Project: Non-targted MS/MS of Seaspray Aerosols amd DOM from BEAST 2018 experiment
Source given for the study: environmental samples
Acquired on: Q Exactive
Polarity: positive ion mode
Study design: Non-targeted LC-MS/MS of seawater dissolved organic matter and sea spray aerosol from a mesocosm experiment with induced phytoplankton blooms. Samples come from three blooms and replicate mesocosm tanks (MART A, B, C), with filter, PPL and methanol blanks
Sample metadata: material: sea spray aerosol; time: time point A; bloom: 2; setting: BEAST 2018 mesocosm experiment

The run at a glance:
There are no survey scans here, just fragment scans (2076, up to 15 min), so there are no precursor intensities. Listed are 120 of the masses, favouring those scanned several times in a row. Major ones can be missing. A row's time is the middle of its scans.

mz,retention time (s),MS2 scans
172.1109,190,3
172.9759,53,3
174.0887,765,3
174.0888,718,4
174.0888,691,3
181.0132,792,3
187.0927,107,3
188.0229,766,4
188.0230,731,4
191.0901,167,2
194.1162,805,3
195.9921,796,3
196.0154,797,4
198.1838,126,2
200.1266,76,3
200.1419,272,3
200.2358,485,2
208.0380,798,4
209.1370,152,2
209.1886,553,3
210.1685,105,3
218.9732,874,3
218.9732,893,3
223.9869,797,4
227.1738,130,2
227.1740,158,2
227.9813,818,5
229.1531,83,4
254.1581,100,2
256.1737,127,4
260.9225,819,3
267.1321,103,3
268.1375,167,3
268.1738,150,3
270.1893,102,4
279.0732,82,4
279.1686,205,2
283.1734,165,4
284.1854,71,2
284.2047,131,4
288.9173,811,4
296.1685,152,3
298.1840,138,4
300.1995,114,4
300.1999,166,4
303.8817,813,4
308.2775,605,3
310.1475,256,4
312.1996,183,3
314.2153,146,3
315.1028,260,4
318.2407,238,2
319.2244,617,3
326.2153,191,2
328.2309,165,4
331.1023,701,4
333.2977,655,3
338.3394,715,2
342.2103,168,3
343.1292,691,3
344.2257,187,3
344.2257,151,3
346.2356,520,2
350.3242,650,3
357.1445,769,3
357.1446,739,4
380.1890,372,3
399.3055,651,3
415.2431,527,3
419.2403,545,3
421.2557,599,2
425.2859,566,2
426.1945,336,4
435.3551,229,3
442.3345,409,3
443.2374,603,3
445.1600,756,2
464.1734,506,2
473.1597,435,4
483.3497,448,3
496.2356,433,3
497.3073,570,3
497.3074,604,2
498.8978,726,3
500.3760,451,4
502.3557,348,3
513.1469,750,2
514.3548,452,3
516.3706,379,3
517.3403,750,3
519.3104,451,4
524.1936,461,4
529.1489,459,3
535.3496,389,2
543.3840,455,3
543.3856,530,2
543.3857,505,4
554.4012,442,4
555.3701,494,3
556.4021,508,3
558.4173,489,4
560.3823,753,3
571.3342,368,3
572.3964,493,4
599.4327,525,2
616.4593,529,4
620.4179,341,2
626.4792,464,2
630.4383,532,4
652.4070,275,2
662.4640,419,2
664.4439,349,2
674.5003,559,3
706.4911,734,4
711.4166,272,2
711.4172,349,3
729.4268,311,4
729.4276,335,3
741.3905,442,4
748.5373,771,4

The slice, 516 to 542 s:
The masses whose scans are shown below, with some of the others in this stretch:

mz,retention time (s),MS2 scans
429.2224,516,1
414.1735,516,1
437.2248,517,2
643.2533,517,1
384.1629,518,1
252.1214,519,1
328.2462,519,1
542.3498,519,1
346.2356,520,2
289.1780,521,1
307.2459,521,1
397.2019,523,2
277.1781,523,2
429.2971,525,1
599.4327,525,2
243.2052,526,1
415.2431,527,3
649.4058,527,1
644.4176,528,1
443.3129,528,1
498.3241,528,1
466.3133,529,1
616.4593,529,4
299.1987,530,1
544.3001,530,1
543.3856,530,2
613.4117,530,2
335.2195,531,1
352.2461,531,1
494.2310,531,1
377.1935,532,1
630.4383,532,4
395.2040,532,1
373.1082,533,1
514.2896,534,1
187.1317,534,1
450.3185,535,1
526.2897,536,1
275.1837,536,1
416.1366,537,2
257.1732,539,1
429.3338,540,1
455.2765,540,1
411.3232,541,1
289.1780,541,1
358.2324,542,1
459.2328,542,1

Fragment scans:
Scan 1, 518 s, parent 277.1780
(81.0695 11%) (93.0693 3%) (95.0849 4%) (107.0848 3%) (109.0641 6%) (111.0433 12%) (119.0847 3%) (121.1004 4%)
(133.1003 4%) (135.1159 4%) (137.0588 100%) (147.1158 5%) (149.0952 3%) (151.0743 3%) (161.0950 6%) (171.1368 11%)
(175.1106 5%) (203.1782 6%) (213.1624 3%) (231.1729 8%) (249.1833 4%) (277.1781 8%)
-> Ion formula C17H25O3+; adduct and structure open.
Peak assignments: 277.1781 C17H25O3+ (precursor) | 249.1833 C16H25O2+ loss of CO | 231.1729 C16H23O+ loss of CH2O2 | 203.1782 C15H23+ loss of C2H2O3 | 175.1106 C12H15O+ | 171.1368 C10H19O2+ | 161.0950 C11H13O+ | 147.1158 C11H15+ | 137.0588 C8H9O2+ | 135.1159 C10H15+ | 111.0433 C6H7O2+ | 109.0641 C7H9O+ | 95.0849 C7H11+ | 81.0695 C6H9+

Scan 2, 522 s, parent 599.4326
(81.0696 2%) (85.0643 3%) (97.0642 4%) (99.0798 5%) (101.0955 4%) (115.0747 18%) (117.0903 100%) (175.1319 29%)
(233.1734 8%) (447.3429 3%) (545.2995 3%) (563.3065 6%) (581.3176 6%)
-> PPG (10), CC(O)COC(C)COC(C)COC(C)COC(C)COC(C)COC(C)COC(C)COC(C)COC(C)CO or a close isomer (C30H62O11, [M+H]+). Class: Organooxygen compounds.
Peak assignments: 233.1734 C12H25O4+ | 175.1319 C9H19O3+ | 117.0903 C6H13O2+ | 115.0747 C6H11O2+ | 101.0955 C6H13O+ | 99.0798 C6H11O+
Structure candidates for C30H62O11 [M+H]+, most likely first: 0.50 PPG (10), CC(O)COC(C)COC(C)COC(C)COC(C)COC(C)COC(C)COC(C)COC(C)COC(C)CO | 0.09 CC(O)COC(C)COC(C)COC(C)COC(C)COCC(C)OCC(C)OCC(C)OCC(C)OCC(C)O | 0.41 something else

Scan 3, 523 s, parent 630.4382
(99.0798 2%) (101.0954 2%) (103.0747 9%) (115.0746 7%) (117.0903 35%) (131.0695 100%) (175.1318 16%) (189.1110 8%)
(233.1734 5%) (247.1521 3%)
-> Ion C30H64NO12+, likely [M+NH4]+ of C30H60O12; structure open.
Peak assignments: 233.1734 C12H25O4+ | 189.1110 C9H17O4+ | 175.1318 C9H19O3+ | 131.0695 C6H11O3+ | 117.0903 C6H13O2+ | 115.0746 C6H11O2+ | 103.0747 C5H11O2+

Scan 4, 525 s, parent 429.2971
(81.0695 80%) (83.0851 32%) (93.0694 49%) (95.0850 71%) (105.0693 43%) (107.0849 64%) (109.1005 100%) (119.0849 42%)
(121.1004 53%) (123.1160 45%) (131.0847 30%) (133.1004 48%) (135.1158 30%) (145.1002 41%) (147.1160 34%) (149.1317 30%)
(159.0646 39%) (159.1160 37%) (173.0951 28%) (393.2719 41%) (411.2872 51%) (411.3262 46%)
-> Ion formula C27H41O4+; adduct and structure open.
Peak assignments: 411.2872 C27H39O3+ loss of H2O | 173.0951 C12H13O+ | 159.1160 C12H15+ | 159.0646 C7H11O4+ | 149.1317 C11H17+ | 147.1160 C11H15+ | 145.1002 C11H13+ | 135.1158 C10H15+ | 133.1004 C10H13+ | 131.0847 C10H11+ | 123.1160 C9H15+ | 121.1004 C9H13+ | 119.0849 C9H11+ | 109.1005 C8H13+ | 107.0849 C8H11+ | 105.0693 C8H9+ | 95.0850 C7H11+ | 93.0694 C7H9+ | 83.0851 C6H11+ | 81.0695 C6H9+

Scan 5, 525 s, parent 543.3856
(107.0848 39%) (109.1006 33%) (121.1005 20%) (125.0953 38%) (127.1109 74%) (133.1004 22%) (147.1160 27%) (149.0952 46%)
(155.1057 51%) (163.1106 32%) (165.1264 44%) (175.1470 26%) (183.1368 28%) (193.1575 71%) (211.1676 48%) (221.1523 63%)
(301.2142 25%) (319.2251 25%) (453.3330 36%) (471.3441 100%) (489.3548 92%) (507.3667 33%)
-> Ion C30H55O8+, likely [M+H]+ of C30H54O8; structure open. Class: Prenol lipids.
Peak assignments: 489.3548 C30H49O5+ loss of 3 H2O | 471.3441 C30H47O4+ | 453.3330 C30H45O3+ | 221.1523 C14H21O2+ | 211.1676 C13H23O2+ | 193.1575 C13H21O+ | 183.1368 C11H19O2+ | 175.1470 C13H19+ | 165.1264 C11H17O+ | 163.1106 C11H15O+ | 155.1057 C9H15O2+ | 149.0952 C10H13O+ | 147.1160 C11H15+ | 133.1004 C10H13+ | 127.1109 C8H15O+ | 125.0953 C8H13O+ | 121.1005 C9H13+ | 109.1006 C8H13+ | 107.0848 C8H11+

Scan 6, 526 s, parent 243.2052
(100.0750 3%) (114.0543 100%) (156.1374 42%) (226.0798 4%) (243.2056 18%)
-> Tentatively N,N-dibutylmorpholine-4-carboxamide, CCCCN(CCCC)C(=O)N1CCOCC1 (C13H26N2O2, [M+H]+).
Peak assignments: 243.2056 C13H27N2O2+ (precursor) | 156.1374 C9H18NO+ loss of C4H9NO | 114.0543 C5H8NO2+
Structure candidates for C13H26N2O2 [M+H]+, most likely first: 0.51 N,N-dibutylmorpholine-4-carboxamide, CCCCN(CCCC)C(=O)N1CCOCC1 | 0.49 something else

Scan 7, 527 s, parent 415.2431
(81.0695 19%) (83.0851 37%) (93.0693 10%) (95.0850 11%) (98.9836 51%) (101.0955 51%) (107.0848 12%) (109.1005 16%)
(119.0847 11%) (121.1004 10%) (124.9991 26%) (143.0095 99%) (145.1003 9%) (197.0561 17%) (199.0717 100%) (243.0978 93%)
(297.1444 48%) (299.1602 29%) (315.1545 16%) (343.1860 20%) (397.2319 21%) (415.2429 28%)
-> [M+H]+ of C18H39O8P; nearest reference CCCCOCCOP(=O)(OCCOCCCC)OCCOCCC(C)O, or a close isomer.
Peak assignments: 415.2429 C18H40O8P+ (precursor) | 397.2319 C18H38O7P+ loss of H2O | 343.1860 C14H32O7P+ loss of C4H8O | 315.1545 C12H28O7P+ | 299.1602 C12H28O6P+ | 297.1444 C12H26O6P+ | 243.0978 C8H20O6P+ | 199.0717 C6H16O5P+ | 197.0561 C6H14O5P+ | 143.0095 C2H8O5P+ | 124.9991 C2H6O4P+ | 101.0955 C6H13O+ | 98.9836 H4O4P+ | 83.0851 C6H11+ | 81.0695 C6H9+

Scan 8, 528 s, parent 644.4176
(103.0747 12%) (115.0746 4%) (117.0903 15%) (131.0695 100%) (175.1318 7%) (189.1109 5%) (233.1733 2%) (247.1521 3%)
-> Ion C30H62NO13+, likely [M+NH4]+ of C30H58O13; structure open.
Peak assignments: 189.1109 C9H17O4+ | 175.1318 C9H19O3+ | 131.0695 C6H11O3+ | 117.0903 C6H13O2+ | 115.0746 C6H11O2+ | 103.0747 C5H11O2+

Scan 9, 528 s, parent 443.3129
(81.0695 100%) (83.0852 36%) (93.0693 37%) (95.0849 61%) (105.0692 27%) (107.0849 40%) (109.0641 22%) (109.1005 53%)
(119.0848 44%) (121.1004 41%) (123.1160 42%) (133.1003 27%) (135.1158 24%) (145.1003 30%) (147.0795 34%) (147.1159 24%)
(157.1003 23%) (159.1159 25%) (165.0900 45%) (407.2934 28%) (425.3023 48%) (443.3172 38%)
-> Ion formula C28H43O4+; adduct and structure open.
Peak assignments: 443.3172 C28H43O4+ (precursor) | 425.3023 C28H41O3+ loss of H2O | 165.0900 C10H13O2+ | 159.1159 C12H15+ | 157.1003 C12H13+ | 147.1159 C11H15+ | 147.0795 C10H11O+ | 145.1003 C11H13+ | 135.1158 C10H15+ | 133.1003 C10H13+ | 123.1160 C9H15+ | 121.1004 C9H13+ | 119.0848 C9H11+ | 109.1005 C8H13+ | 109.0641 C7H9O+ | 107.0849 C8H11+ | 105.0692 C8H9+ | 95.0849 C7H11+ | 93.0693 C7H9+ | 83.0852 C6H11+ | 81.0695 C6H9+

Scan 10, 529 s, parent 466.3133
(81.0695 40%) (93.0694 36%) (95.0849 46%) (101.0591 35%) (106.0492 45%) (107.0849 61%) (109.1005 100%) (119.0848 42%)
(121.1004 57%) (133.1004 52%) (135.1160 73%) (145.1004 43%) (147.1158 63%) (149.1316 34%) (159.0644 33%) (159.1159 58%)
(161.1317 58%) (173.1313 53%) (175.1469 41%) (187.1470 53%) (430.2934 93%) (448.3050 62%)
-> Ion formula C26H44NO6+; adduct and structure open.
Peak assignments: 430.2934 C26H40NO4+ loss of 2 H2O | 187.1470 C14H19+ | 175.1469 C13H19+ | 173.1313 C13H17+ | 161.1317 C12H17+ | 159.1159 C12H15+ | 159.0644 C7H11O4+ | 149.1316 C11H17+ | 147.1158 C11H15+ | 145.1004 C11H13+ | 135.1160 C10H15+ | 133.1004 C10H13+ | 121.1004 C9H13+ | 119.0848 C9H11+ | 109.1005 C8H13+ | 107.0849 C8H11+ | 106.0492 C3H8NO3+ | 101.0591 C5H9O2+ | 95.0849 C7H11+ | 93.0694 C7H9+ | 81.0695 C6H9+

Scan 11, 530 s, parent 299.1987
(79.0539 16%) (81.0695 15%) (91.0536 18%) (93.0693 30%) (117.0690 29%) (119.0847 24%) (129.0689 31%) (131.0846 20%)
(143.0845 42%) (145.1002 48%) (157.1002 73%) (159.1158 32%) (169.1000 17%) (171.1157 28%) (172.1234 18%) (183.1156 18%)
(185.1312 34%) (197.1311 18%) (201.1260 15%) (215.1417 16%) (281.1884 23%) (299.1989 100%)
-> Ion formula C20H27O2+; adduct and structure open.
Peak assignments: 299.1989 C20H27O2+ (precursor) | 281.1884 C20H25O+ loss of H2O | 215.1417 C15H19O+ loss of C5H8O | 201.1260 C14H17O+ loss of C6H10O | 197.1311 C15H17+ | 185.1312 C14H17+ | 183.1156 C14H15+ | 172.1234 C13H16+• | 171.1157 C13H15+ | 169.1000 C13H13+ | 159.1158 C12H15+ | 157.1002 C12H13+ | 145.1002 C11H13+ | 143.0845 C11H11+ | 131.0846 C10H11+ | 129.0689 C10H9+ | 119.0847 C9H11+ | 117.0690 C9H9+ | 93.0693 C7H9+ | 91.0536 C7H7+ | 81.0695 C6H9+ | 79.0539 C6H7+

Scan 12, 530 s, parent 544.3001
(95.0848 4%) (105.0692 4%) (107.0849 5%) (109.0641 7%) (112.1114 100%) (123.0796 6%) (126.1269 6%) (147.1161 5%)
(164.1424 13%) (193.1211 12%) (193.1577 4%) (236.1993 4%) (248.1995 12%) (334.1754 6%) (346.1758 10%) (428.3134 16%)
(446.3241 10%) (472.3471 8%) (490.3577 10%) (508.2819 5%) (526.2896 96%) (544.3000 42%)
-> Tentative composition C27H47NO8P+. Another ion of the same compound would help confirm this.
Peak assignments: 544.3000 C27H47NO8P+ (precursor) | 526.2896 C27H45NO7P+ loss of H2O | 446.3241 C27H44NO4+ loss of H3PO4 | 346.1758 C16H29NO5P+ | 334.1754 C15H29NO5P+ | 248.1995 C16H26NO+ | 236.1993 C15H26NO+ | 193.1577 C13H21O+ | 193.1211 C12H17O2+ | 164.1424 C11H18N+ | 147.1161 C11H15+ | 126.1269 C8H16N+ | 123.0796 C8H11O+ | 112.1114 C7H14N+ | 109.0641 C7H9O+ | 107.0849 C8H11+ | 105.0692 C8H9+ | 95.0848 C7H11+

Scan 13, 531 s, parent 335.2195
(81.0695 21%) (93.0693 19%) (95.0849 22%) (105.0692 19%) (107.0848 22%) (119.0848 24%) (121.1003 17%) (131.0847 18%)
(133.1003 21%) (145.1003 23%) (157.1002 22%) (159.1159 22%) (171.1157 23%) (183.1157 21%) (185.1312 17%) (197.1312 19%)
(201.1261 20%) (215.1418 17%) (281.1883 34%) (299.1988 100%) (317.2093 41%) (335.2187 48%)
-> Ion formula C20H31O4+; adduct and structure open.
Peak assignments: 335.2187 C20H31O4+ (precursor) | 317.2093 C20H29O3+ loss of H2O | 299.1988 C20H27O2+ loss of 2 H2O | 281.1883 C20H25O+ loss of 3 H2O | 215.1418 C15H19O+ | 201.1261 C14H17O+ | 185.1312 C14H17+ | 183.1157 C14H15+ | 171.1157 C13H15+ | 159.1159 C12H15+ | 157.1002 C12H13+ | 145.1003 C11H13+ | 133.1003 C10H13+ | 131.0847 C10H11+ | 121.1003 C9H13+ | 119.0848 C9H11+ | 107.0848 C8H11+ | 105.0692 C8H9+ | 95.0849 C7H11+ | 93.0693 C7H9+ | 81.0695 C6H9+

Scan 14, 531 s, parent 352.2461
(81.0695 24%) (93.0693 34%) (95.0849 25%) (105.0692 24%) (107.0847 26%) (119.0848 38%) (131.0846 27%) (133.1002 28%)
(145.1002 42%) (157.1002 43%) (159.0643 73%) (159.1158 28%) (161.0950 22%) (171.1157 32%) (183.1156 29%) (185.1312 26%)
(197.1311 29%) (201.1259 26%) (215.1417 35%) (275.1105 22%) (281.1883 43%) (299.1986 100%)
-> Ion C20H34NO4+, likely [M+NH4]+ of C20H30O4; structure open.
Peak assignments: 299.1986 C20H27O2+ loss of 2 H2O + NH3 | 281.1883 C20H25O+ | 185.1312 C14H17+ | 183.1156 C14H15+ | 171.1157 C13H15+ | 161.0950 C11H13O+ | 159.1158 C12H15+ | 159.0643 C7H11O4+ | 157.1002 C12H13+ | 145.1002 C11H13+ | 133.1002 C10H13+ | 131.0846 C10H11+ | 119.0848 C9H11+ | 107.0847 C8H11+ | 105.0692 C8H9+ | 95.0849 C7H11+ | 93.0693 C7H9+ | 81.0695 C6H9+

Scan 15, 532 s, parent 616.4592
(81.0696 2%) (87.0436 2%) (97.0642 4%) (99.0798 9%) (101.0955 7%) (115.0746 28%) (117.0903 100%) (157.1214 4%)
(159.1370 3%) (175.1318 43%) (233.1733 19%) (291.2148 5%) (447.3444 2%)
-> Elutes with scan 2, and together they fit one molecule, C30H62O11, as [M+H]+ there and [M+NH4]+ here. PPG (10), CC(O)COC(C)COC(C)COC(C)COC(C)COC(C)COC(C)COC(C)COC(C)COC(C)CO or a close isomer (C30H62O11, [M+NH4]+). Class: Organooxygen compounds.
Peak assignments: 291.2148 C15H31O5+ | 233.1733 C12H25O4+ | 175.1318 C9H19O3+ | 117.0903 C6H13O2+ | 115.0746 C6H11O2+ | 101.0955 C6H13O+ | 99.0798 C6H11O+ | 97.0642 C6H9O+
Structure candidates for C30H62O11 [M+NH4]+, most likely first: 0.48 PPG (10), CC(O)COC(C)COC(C)COC(C)COC(C)COC(C)COC(C)COC(C)COC(C)COC(C)CO | 0.10 CC(O)COC(C)COC(C)COC(C)COC(C)COCC(C)OCC(C)OCC(C)OCC(C)OCC(C)O | 0.42 something else

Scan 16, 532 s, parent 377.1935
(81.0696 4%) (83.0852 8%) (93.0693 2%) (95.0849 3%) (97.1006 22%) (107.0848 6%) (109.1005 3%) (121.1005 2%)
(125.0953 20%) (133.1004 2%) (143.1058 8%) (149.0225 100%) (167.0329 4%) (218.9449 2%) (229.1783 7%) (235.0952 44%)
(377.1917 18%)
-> Ion formula C21H29O6+; adduct and structure open.
Peak assignments: 377.1917 C21H29O6+ (precursor) | 235.0952 C13H15O4+ | 229.1783 C13H25O3+ | 149.0225 C8H5O3+ | 143.1058 C8H15O2+ | 125.0953 C8H13O+ | 107.0848 C8H11+ | 97.1006 C7H13+ | 83.0852 C6H11+ | 81.0696 C6H9+

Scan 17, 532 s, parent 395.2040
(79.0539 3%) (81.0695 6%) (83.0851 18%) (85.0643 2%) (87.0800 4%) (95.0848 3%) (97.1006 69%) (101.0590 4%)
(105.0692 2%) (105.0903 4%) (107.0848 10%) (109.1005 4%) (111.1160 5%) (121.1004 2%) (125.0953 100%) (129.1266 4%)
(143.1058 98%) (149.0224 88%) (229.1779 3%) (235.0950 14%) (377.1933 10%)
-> Ion C21H31O7+, likely [M+H]+ of C21H30O7; structure open.
Peak assignments: 377.1933 C21H29O6+ loss of H2O | 235.0950 C13H15O4+ | 149.0224 C8H5O3+ | 143.1058 C8H15O2+ | 125.0953 C8H13O+ | 111.1160 C8H15+ | 109.1005 C8H13+ | 107.0848 C8H11+ | 105.0903 C5H13O2+ | 101.0590 C5H9O2+ | 97.1006 C7H13+ | 87.0800 C5H11O+ | 83.0851 C6H11+ | 81.0695 C6H9+

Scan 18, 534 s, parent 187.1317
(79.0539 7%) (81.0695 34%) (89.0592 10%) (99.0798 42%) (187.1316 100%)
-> Ion formula C10H19O3+; adduct and structure open.
Peak assignments: 187.1316 C10H19O3+ (precursor) | 99.0798 C6H11O+ loss of C4H8O2 | 89.0592 C4H9O2+ loss of C6H10O | 81.0695 C6H9+ | 79.0539 C6H7+

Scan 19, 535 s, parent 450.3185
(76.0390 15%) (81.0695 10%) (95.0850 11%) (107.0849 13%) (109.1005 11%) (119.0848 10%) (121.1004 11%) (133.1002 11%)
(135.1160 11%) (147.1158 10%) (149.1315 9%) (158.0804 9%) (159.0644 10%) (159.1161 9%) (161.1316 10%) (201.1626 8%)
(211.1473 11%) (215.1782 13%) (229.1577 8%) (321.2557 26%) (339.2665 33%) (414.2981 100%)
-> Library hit: Glycoursodeoxycholic acid; C26H43NO5; [M+H]+; CC(CCC(=O)NCC(=O)O)C1CCC2C3C(O)CC4CC(O)CCC4(C)C3CCC12C. The isomer glycodeoxycholic acid (CC(CCC(=O)NCC(=O)O)C1CCC2C3CCC4CC(O)CCC4(C)C3CC(O)C12C) fits about as well.
Peak assignments: 414.2981 C26H40NO3+ loss of 2 H2O | 339.2665 C24H35O+ | 321.2557 C24H33+ | 229.1577 C16H21O+ | 215.1782 C16H23+ | 211.1473 C16H19+ | 201.1626 C15H21+ | 161.1316 C12H17+ | 159.1161 C12H15+ | 158.0804 C7H12NO3+ | 149.1315 C11H17+ | 147.1158 C11H15+ | 135.1160 C10H15+ | 133.1002 C10H13+ | 121.1004 C9H13+ | 119.0848 C9H11+ | 109.1005 C8H13+ | 107.0849 C8H11+ | 95.0850 C7H11+ | 81.0695 C6H9+ | 76.0390 C2H6NO2+

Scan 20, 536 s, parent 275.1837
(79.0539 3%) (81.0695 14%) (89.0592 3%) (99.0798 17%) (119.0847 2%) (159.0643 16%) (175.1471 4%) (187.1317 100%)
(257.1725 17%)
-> Ion C14H27O5+, likely [M+H]+ of C14H26O5; structure open.
Peak assignments: 257.1725 C14H25O4+ loss of H2O | 187.1317 C10H19O3+ loss of C4H8O2 | 159.0643 C7H11O4+ | 99.0798 C6H11O+ | 81.0695 C6H9+
Structure candidates for C14H26O5 [M+H]+, most likely first: 0.36 CCC(CO)(COC(=O)C(C)C)COC(=O)C(C)C | 0.17 [2-(butanoyloxymethyl)-2-(hydroxymethyl)butyl] butanoate, CCCC(=O)OCC(CC)(CO)COC(=O)CCC | 0.47 something else

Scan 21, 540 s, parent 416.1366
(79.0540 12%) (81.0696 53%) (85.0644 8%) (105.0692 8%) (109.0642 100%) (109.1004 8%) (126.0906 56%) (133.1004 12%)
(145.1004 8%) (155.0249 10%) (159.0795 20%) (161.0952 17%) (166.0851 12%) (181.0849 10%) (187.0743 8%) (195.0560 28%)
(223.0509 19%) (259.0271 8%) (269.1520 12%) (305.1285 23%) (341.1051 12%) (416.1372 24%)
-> Tentative composition C20H28Cl2NO4+.
Peak assignments: 416.1372 C20H28Cl2NO4+ (precursor) | 341.1051 C18H23Cl2O2+ loss of C2H5NO2 | 305.1285 C18H22ClO2+ | 269.1520 C18H21O2+ | 259.0271 C12H13Cl2O2+ | 223.0509 C12H12ClO2+ | 195.0560 C11H12ClO+ | 187.0743 C12H11O2+ | 181.0849 C10H13O3+ | 166.0851 C9H12NO2+ | 161.0952 C11H13O+ | 159.0795 C11H11O+ | 155.0249 C8H8ClO+ | 145.1004 C11H13+ | 133.1004 C10H13+ | 126.0906 C7H12NO+ | 109.1004 C8H13+ | 109.0642 C7H9O+ | 105.0692 C8H9+ | 85.0644 C5H9O+ | 81.0696 C6H9+ | 79.0540 C6H7+

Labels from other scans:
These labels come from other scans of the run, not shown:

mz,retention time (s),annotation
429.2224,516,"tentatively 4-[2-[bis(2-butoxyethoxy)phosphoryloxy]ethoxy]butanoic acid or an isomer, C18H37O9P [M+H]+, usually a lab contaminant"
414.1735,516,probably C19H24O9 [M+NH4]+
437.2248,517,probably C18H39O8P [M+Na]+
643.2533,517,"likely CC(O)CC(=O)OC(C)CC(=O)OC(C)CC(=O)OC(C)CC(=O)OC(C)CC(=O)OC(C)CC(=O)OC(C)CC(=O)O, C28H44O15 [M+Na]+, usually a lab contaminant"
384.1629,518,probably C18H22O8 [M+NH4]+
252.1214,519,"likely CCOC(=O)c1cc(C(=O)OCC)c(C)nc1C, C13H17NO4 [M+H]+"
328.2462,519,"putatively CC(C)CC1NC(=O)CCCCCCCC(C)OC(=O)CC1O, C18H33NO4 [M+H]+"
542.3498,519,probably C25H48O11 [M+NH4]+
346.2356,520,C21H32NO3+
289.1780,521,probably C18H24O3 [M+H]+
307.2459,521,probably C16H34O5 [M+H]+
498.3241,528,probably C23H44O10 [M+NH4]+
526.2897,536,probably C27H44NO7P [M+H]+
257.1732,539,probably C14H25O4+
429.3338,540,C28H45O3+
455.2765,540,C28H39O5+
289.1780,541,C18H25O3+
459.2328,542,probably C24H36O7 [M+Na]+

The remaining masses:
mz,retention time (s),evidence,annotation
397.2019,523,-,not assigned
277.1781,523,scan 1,C17H25O3+
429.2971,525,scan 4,C27H41O4+
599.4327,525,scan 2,"PPG (10) or an isomer, C30H62O11 [M+H]+, usually a lab contaminant"
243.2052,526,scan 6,"tentatively N,N-dibutylmorpholine-4-carboxamide, C13H26N2O2 [M+H]+, usually a lab contaminant"
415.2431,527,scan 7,"tentatively CCCCOCCOP(=O)(OCCOCCCC)OCCOCCC(C)O or an isomer, C18H39O8P [M+H]+, usually a lab contaminant"
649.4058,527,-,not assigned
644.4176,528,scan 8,probably C30H58O13 [M+NH4]+
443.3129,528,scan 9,C28H43O4+
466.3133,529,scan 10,C26H44NO6+
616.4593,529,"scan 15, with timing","probably [M+NH4]+ of the molecule that gives 599.4327 (PPG (10) or an isomer), usually a lab contaminant"
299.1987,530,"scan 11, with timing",probably [M+H-2H2O]+ of the molecule that gives 352.2461 (C20H30O4)
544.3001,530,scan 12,tentatively C27H47NO8P+
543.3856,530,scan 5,probably C30H54O8 [M+H]+
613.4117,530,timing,probably [M+H]+ of the molecule that gives 630.4383 (C30H60O12)
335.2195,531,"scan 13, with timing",probably [M+H]+ of the molecule that gives 352.2461 (C20H30O4)
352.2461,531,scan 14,probably C20H30O4 [M+NH4]+
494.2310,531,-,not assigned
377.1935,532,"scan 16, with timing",probably [M+H-H2O]+ of the molecule that gives 395.2040 (C21H30O7)
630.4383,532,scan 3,probably C30H60O12 [M+NH4]+
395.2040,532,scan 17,probably C21H30O7 [M+H]+
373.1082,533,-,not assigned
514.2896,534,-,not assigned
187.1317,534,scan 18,C10H19O3+
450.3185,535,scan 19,"putatively Glycoursodeoxycholic acid or an isomer, C26H43NO5 [M+H]+"
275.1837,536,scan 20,probably C14H26O5 [M+H]+
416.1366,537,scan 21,tentatively C20H28Cl2NO4+
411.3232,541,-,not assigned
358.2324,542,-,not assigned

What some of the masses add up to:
- At 525 s, 2 masses probably come from one molecule, PPG (10) or an isomer (C30H62O11), usually a lab contaminant: 599.4327 [M+H]+ and 616.4593 [M+NH4]+.
- At 531 s, 3 masses probably come from one molecule, C20H30O4: 352.2461 [M+NH4]+, 335.2195 [M+H]+ and 299.1987 [M+H-2H2O]+.
- At 532 s, 2 masses probably come from one molecule, C30H60O12: 630.4383 [M+NH4]+ and 613.4117 [M+H]+.
- At 532 s, 2 masses probably come from one molecule, C21H30O7: 395.2040 [M+H]+ and 377.1935 [M+H-H2O]+.